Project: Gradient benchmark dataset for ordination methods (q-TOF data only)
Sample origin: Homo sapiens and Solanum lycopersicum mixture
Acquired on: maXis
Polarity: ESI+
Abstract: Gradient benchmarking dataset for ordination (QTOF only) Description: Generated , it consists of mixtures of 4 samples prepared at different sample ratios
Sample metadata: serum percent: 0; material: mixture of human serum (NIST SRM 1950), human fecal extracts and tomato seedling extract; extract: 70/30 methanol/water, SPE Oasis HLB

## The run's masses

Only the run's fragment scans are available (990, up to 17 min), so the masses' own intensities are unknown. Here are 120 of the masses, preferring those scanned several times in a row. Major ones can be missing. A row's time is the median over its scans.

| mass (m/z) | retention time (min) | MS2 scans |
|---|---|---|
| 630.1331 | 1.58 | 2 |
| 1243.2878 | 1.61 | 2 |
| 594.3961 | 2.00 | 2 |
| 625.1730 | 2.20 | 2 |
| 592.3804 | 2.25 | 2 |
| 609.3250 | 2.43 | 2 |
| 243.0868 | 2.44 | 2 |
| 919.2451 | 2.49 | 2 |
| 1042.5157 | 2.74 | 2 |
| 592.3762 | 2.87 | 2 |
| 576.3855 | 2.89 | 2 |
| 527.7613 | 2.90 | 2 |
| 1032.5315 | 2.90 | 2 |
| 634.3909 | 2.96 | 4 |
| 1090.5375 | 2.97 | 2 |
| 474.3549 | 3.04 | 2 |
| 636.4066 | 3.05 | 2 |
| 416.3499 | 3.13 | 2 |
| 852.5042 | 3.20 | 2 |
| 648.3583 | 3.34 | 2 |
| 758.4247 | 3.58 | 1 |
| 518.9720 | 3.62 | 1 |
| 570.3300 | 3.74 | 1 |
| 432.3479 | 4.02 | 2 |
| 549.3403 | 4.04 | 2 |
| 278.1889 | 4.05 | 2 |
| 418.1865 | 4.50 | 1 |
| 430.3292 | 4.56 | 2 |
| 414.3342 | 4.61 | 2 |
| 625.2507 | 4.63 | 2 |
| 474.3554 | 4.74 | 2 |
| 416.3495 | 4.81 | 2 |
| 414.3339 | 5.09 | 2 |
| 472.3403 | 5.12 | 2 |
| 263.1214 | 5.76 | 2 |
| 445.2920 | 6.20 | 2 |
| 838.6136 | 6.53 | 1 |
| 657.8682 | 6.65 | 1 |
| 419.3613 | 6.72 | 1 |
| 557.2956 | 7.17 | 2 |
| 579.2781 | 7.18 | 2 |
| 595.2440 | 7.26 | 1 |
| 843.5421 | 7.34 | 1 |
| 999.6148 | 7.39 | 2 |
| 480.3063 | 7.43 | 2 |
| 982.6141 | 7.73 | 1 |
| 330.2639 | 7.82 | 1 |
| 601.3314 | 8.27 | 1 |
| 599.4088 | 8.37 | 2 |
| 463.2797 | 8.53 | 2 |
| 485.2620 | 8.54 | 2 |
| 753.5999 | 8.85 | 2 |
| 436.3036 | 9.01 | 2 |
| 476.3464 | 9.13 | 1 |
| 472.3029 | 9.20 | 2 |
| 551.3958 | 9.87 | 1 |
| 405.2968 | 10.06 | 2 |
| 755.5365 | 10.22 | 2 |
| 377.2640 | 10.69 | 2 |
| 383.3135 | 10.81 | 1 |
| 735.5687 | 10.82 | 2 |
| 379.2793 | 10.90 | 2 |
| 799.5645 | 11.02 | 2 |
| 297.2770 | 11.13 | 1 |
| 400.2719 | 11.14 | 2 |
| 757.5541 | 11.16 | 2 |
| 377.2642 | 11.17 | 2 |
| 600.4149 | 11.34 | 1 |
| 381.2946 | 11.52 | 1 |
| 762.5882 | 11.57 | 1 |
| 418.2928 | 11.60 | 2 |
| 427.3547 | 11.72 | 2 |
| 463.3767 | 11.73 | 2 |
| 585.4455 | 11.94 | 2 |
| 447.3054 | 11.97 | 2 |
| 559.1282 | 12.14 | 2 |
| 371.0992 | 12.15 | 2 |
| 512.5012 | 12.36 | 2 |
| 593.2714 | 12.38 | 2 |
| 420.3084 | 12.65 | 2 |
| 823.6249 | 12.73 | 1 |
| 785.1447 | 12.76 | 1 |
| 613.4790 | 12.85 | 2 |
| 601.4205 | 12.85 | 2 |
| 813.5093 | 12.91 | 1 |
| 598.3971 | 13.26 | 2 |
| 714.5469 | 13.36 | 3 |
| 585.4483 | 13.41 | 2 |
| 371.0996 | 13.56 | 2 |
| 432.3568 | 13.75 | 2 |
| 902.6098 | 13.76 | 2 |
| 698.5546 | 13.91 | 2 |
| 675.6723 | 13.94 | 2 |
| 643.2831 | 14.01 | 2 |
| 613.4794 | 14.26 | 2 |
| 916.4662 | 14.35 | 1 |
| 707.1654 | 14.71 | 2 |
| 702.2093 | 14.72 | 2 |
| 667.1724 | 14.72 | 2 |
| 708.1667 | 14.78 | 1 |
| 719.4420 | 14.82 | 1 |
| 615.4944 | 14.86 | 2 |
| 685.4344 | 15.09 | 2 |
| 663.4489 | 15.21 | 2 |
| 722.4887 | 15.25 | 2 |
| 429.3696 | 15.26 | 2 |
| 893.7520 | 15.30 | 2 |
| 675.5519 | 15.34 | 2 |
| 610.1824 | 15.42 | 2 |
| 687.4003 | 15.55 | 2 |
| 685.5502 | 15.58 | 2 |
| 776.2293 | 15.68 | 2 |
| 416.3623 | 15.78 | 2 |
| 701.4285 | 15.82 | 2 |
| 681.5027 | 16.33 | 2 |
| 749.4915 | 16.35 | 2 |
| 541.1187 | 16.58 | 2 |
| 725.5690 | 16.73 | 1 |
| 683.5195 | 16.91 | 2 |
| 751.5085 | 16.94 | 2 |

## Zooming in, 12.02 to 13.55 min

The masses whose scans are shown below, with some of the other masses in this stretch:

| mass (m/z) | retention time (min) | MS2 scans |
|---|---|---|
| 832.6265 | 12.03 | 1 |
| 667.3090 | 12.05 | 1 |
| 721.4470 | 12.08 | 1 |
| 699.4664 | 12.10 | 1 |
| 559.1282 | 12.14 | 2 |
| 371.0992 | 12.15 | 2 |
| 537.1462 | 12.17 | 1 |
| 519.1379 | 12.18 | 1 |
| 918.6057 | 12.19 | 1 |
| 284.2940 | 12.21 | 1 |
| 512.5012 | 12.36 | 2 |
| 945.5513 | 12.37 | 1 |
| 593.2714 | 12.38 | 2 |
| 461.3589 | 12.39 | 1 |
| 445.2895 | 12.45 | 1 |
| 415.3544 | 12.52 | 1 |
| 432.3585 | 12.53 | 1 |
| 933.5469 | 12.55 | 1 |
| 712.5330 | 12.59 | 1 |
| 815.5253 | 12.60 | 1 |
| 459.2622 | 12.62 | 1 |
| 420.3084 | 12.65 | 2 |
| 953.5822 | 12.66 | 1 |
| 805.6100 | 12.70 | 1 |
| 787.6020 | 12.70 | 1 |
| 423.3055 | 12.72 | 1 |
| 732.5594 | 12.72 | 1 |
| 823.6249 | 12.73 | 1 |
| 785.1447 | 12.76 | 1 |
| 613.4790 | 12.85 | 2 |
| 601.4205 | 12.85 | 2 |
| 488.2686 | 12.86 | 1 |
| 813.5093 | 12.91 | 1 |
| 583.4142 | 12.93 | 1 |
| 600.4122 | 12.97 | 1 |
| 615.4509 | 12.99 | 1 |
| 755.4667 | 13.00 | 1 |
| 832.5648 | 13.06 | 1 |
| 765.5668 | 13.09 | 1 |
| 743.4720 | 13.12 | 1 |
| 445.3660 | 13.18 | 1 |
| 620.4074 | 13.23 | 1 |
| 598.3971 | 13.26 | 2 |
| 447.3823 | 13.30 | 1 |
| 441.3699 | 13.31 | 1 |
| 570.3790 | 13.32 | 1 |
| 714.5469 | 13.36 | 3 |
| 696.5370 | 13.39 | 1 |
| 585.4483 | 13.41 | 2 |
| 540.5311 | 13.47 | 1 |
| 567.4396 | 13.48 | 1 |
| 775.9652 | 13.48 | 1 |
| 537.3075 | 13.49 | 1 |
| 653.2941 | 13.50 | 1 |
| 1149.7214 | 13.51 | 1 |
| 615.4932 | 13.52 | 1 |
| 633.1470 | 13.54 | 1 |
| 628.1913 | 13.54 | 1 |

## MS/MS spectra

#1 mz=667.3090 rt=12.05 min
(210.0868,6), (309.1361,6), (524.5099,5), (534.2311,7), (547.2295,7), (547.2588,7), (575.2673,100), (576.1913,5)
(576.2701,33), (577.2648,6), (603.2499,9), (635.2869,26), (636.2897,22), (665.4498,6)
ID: Likely formula C38H42N4O7 ([M+H]+, ion C38H43N4O7+). Class: Tetrapyrroles and derivatives. A better scan would help confirm this.
Assigned peaks: 636.2897 = C37H40N4O6+•; 635.2869 = C37H39N4O6+ (loss of CH4O); 603.2499 = C37H35N2O6+; 577.2648 = C31H37N4O7+ (loss of C7H6); 575.2673 = C35H35N4O4+ (loss of C3H8O3); 547.2588 = C35H35N2O4+ (loss of C3H8N2O3); 210.0868 = C9H12N3O3+

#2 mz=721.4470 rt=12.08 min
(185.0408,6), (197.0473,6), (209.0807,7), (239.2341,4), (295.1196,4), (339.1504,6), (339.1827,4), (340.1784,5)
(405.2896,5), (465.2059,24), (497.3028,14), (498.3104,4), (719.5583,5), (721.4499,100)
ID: Unassigned.

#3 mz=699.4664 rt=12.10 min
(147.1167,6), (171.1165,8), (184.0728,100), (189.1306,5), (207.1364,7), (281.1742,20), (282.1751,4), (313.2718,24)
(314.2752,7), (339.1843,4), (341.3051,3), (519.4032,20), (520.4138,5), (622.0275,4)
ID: Low-mass fragments fit 171.1165 C13H15+, 147.1167 C11H15+.

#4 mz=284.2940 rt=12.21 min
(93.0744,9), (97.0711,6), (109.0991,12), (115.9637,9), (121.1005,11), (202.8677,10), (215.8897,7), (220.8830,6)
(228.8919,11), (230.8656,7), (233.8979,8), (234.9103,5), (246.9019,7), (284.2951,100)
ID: Tentative composition C18H38NO+. A better scan would help confirm this.

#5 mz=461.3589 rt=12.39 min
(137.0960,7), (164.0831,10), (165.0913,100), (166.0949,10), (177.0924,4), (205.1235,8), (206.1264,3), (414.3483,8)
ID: Tentative composition C29H49O4+.
Assigned peaks: 165.0913 = C10H13O2+; 164.0831 = C10H12O2+•; 137.0960 = C9H13O+

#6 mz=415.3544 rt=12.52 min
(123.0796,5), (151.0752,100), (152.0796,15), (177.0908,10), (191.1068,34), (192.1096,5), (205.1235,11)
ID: Likely formula C28H46O2 ([M+H]+, ion C28H47O2+).
Assigned peaks: 191.1068 = C12H15O2+; 177.0908 = C11H13O2+; 151.0752 = C9H11O2+; 123.0796 = C8H11O+
Candidates for C28H46O2 [M+H]+, with the chance of each: 0.25 CC(C)=CCCC(C)CCCC(C)CCCC1(C)CCc2cc(O)c(C)c(C)c2O1; 0.13 CC(C)=CCCC(C)CCCC(C)CCCC1(C)CCc2c(C)c(O)cc(C)c2O1; 0.62 none of these

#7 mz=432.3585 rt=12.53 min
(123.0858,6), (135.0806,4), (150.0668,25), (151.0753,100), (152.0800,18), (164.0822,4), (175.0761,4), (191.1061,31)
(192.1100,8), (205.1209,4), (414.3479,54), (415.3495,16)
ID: Candidate ion formulas, none certain: C24H51NO3P+, score 0.11.

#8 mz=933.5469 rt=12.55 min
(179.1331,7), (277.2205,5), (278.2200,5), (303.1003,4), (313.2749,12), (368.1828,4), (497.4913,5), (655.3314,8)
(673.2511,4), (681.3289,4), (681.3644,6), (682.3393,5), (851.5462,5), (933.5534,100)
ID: Tentative composition C46H81N2O17+.
Assigned peaks: 933.5534 = C46H81N2O17+ (precursor); 851.5462 = C42H79N2O15+ (loss of C4H2O2); 682.3393 = C31H54O16+•; 681.3289 = C31H53O16+; 655.3314 = C33H51O13+; 497.4913 = C32H65O3+; 368.1828 = C19H28O7+•; 313.2749 = C19H37O3+; 303.1003 = C20H15O3+

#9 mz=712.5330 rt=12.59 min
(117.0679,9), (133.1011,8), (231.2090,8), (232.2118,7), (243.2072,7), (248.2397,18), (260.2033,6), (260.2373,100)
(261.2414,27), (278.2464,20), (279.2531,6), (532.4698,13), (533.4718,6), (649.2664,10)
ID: Tentatively the lipid HexCer 34:3;O3 (C40H73NO9, [M+H]+). A better scan would help confirm this.
Assigned peaks: 532.4698 = C34H62NO3+ (loss of C6H12O6); 278.2464 = C18H32NO+; 260.2373 = C18H30N+; 133.1011 = C10H13+

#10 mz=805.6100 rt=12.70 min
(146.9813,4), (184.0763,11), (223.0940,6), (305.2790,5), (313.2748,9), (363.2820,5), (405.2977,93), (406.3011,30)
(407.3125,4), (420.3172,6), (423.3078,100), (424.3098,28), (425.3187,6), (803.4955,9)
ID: Tentative composition C46H86NaO9+. Another ion of the same compound would help confirm this.
Assigned peaks: 313.2748 = C19H37O3+; 223.0940 = C10H16NaO4+

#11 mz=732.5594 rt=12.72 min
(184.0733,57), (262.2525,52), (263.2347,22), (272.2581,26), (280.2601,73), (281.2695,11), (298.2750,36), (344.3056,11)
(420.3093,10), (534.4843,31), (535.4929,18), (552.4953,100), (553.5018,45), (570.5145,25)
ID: No annotation.

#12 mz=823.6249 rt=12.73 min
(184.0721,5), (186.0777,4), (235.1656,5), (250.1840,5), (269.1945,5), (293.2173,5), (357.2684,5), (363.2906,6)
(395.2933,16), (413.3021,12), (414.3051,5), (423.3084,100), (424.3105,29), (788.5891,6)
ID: Tentative composition C46H88NaO10+. A better scan would help confirm this.
Assigned peaks: 363.2906 = C23H39O3+; 235.1656 = C13H24NaO2+

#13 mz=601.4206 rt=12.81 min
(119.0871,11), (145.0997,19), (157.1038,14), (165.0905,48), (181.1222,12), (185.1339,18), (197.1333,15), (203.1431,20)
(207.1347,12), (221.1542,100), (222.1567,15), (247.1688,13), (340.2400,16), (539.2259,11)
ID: Ion formula C40H57O4+; adduct and structure open. Class: Prenol lipids.
Assigned peaks: 340.2400 = C23H32O2+•; 247.1688 = C16H23O2+; 221.1542 = C14H21O2+; 203.1431 = C14H19O+; 181.1222 = C11H17O2+; 165.0905 = C10H13O2+

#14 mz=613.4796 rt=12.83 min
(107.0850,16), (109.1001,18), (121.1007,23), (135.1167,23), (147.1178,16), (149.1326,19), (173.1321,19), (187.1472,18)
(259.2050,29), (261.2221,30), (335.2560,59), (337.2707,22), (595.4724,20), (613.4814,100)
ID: Ion formula C39H65O5+; adduct and structure open. Class: Glycerolipids.
Assigned peaks: 613.4814 = C39H65O5+ (precursor); 595.4724 = C39H63O4+ (loss of H2O); 335.2560 = C21H35O3+; 261.2221 = C18H29O+; 259.2050 = C18H27O+; 187.1472 = C14H19+; 173.1321 = C13H17+; 149.1326 = C11H17+; 135.1167 = C10H15+; 121.1007 = C9H13+; 109.1001 = C8H13+; 107.0850 = C8H11+

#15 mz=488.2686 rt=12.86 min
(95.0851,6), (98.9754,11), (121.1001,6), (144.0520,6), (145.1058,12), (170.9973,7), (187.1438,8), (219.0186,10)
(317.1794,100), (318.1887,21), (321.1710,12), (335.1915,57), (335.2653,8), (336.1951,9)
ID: Low-mass fragments fit 121.1001 C9H13+, 95.0851 C7H11+.

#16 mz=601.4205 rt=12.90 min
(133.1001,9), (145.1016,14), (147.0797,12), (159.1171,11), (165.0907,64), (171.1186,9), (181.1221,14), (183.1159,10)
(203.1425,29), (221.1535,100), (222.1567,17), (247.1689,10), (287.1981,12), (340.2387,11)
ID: Tentative composition C40H57O4+.
Assigned peaks: 340.2387 = C23H32O2+•; 247.1689 = C16H23O2+; 221.1535 = C14H21O2+; 203.1425 = C14H19O+; 183.1159 = C14H15+; 181.1221 = C11H17O2+; 165.0907 = C10H13O2+; 159.1171 = C12H15+; 147.0797 = C10H11O+; 145.1016 = C11H13+; 133.1001 = C10H13+

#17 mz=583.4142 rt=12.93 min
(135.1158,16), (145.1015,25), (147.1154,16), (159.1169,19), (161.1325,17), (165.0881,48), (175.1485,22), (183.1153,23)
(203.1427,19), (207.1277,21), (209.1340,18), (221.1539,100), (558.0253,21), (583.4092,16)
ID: Tentative composition C40H55O3+. This spectrum alone may not be enough to confirm it.
Assigned peaks: 583.4092 = C40H55O3+ (precursor); 221.1539 = C14H21O2+; 203.1427 = C14H19O+; 175.1485 = C13H19+; 161.1325 = C12H17+; 159.1169 = C12H15+; 145.1015 = C11H13+; 135.1158 = C10H15+

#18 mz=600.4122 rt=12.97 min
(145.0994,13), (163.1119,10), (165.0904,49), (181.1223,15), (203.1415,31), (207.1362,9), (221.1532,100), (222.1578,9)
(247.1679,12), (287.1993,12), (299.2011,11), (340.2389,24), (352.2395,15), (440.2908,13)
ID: Low-mass fragments fit 163.1119 C11H15O+.

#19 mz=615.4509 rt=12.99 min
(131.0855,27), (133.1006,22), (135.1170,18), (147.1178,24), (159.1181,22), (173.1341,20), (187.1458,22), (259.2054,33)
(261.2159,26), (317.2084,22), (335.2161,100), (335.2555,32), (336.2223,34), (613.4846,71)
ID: Low-mass fragments fit 135.1170 C10H15+, 133.1006 C10H13+, 131.0855 C10H11+.

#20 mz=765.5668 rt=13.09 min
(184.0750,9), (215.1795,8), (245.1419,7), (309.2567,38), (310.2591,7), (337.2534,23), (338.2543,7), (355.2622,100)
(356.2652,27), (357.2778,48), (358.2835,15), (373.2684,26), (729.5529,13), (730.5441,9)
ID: Tentative composition C48H77O7+. A better scan would help confirm this.
Assigned peaks: 357.2778 = C24H37O2+; 355.2622 = C24H35O2+; 337.2534 = C24H33O+; 309.2567 = C23H33+; 215.1795 = C16H23+
Candidates, with the chance of each: 0.16 CC(CCC(=O)OC1CCC2(C)C(C1)CC(O)C1C2CCC2(C)C(C(C)CCC(=O)O)CCC12)C1CCC2C3C(=O)CC4CC(O)CCC4(C)C3CCC12C as [M+H]+; 0.06 CC(CCC(=O)O)C1CCC2C3C(O)CC4CC(OC(=O)CCC(C)C5CCC6C7C(O)CC8CC(O)CCC8(C)C7CC(O)C56C)CCC4(C)C3CCC12C as [M+H-H2O]+; 0.78 none of these

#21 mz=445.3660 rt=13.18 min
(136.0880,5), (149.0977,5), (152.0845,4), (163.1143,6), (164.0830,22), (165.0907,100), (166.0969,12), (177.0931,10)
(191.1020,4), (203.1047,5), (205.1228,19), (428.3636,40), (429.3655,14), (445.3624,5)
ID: Likely formula C29H48O3 ([M+H]+, ion C29H49O3+).
Assigned peaks: 445.3624 = C29H49O3+ (precursor); 428.3636 = C29H48O2+•; 205.1228 = C13H17O2+; 165.0907 = C10H13O2+; 164.0830 = C10H12O2+•
Candidates for C29H48O3 [M+H]+, with the chance of each: 0.17 Cc1c(C)c2c(c(C)c1O)CC(=O)C(C)(CCCC(C)CCCC(C)CCCC(C)C)O2; 0.06 Cc1c(C)c2c(c(C)c1O)CCC(C)(CCCC(C)CCCC(C)CCCC1(C)CO1)O2 (in silico); 0.77 none of these

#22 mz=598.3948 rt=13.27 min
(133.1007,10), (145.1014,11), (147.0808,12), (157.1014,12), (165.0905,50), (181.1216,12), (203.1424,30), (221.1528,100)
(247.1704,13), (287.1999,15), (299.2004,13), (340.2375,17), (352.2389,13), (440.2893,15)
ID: Low-mass fragments fit 157.1014 C12H13+, 145.1014 C11H13+, 133.1007 C10H13+.

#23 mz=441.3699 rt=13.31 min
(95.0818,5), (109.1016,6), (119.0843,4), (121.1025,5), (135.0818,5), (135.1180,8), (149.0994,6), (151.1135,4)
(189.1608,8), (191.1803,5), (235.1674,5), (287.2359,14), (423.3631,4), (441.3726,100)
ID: Likely formula C30H48O2 ([M+H]+, ion C30H49O2+).

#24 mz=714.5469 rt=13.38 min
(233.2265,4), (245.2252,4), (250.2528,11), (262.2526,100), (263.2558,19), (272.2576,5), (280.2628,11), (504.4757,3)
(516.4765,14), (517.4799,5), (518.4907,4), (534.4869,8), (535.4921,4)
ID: Likely formula C40H75NO9 ([M+H]+, ion C40H76NO9+).
Assigned peaks: 534.4869 = C34H64NO3+ (loss of C6H12O6); 516.4765 = C34H62NO2+ (loss of C6H14O7); 280.2628 = C18H34NO+; 272.2576 = C16H34NO2+; 262.2526 = C18H32N+; 250.2528 = C17H32N+

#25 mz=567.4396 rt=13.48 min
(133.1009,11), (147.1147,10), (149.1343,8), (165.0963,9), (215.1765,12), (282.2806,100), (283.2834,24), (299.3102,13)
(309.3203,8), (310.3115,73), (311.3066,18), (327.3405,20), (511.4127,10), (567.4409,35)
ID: Low-mass fragments fit 133.1009 C10H13+.

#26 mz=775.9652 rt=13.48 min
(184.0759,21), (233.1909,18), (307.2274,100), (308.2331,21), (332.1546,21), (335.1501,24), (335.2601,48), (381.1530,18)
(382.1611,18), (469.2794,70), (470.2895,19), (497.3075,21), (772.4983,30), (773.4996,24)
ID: Unknown.

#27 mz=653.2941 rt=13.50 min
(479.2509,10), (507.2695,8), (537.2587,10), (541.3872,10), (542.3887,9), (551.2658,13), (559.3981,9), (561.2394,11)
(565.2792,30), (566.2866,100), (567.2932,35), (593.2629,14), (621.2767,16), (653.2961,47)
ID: Likely formula C37H40N4O7 ([M+H]+, ion C37H41N4O7+).

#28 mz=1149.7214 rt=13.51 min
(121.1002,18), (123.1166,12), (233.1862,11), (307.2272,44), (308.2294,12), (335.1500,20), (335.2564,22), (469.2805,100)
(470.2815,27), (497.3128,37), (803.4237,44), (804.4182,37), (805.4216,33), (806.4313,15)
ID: Low-mass fragments fit 123.1166 C9H15+, 121.1002 C9H13+.

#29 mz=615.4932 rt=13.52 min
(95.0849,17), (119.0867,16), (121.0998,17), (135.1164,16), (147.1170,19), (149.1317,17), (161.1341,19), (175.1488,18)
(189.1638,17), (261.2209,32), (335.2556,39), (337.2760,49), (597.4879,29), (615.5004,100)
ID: Ion formula C39H67O5+; adduct and structure open. A better scan would help confirm this.

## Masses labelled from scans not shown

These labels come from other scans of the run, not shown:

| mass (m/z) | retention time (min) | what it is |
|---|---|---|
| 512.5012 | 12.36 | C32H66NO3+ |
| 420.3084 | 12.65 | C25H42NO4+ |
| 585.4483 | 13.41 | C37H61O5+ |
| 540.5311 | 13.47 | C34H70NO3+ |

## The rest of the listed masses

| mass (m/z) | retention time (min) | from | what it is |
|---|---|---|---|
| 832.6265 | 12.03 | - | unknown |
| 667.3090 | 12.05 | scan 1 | probably C38H42N4O7 [M+H]+ |
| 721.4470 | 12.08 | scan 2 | unknown |
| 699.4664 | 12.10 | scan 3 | unknown |
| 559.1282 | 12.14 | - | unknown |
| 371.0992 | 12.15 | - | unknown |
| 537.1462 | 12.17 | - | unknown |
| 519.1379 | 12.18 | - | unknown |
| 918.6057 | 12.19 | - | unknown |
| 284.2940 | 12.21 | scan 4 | tentatively C18H38NO+ |
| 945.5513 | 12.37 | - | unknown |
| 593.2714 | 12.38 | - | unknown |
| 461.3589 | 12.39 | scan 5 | tentatively C29H49O4+ |
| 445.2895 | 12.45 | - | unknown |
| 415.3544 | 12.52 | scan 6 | probably C28H46O2 [M+H]+ |
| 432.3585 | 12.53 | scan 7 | unknown |
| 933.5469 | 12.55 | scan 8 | tentatively C46H81N2O17+ |
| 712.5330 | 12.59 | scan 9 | tentatively HexCer 34:3;O3, C40H73NO9 [M+H]+ |
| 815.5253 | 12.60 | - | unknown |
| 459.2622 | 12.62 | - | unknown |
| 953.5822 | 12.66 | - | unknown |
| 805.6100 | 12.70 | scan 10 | tentatively C46H86NaO9+ |
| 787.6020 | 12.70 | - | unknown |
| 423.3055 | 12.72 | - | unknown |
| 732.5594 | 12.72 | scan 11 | unknown |
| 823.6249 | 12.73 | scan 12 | tentatively C46H88NaO10+ |
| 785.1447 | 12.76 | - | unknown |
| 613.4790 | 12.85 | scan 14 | C39H65O5+ |
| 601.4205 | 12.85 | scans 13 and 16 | C40H57O4+ |
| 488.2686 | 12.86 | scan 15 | unknown |
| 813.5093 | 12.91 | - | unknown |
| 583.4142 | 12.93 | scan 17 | tentatively C40H55O3+ |
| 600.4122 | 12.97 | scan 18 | unknown |
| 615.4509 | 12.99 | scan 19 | unknown |
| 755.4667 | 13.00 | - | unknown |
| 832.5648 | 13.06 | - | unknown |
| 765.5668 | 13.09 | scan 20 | tentatively C48H77O7+ |
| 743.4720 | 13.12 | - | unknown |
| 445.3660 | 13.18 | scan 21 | probably C29H48O3 [M+H]+ |
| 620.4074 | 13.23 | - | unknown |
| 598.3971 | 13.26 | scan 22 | unknown |
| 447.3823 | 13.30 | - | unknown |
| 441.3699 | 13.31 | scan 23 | probably C30H48O2 [M+H]+ |
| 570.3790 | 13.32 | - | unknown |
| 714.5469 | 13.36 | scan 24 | probably C40H75NO9 [M+H]+ |
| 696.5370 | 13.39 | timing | probably [M+H-H2O]+ of the molecule that gives 714.5469 (C40H75NO9) |
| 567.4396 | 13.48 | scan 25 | unknown |
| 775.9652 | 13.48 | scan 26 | unknown |
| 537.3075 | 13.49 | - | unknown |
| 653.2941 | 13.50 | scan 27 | probably C37H40N4O7 [M+H]+ |
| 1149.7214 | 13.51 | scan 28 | unknown |
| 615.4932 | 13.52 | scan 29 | probably C39H67O5+ |
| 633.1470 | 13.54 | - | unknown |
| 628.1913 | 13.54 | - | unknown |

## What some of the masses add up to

- At 13.36 min, 2 masses probably come from one molecule, C40H75NO9: 714.5469 [M+H]+ and 696.5370 [M+H-H2O]+.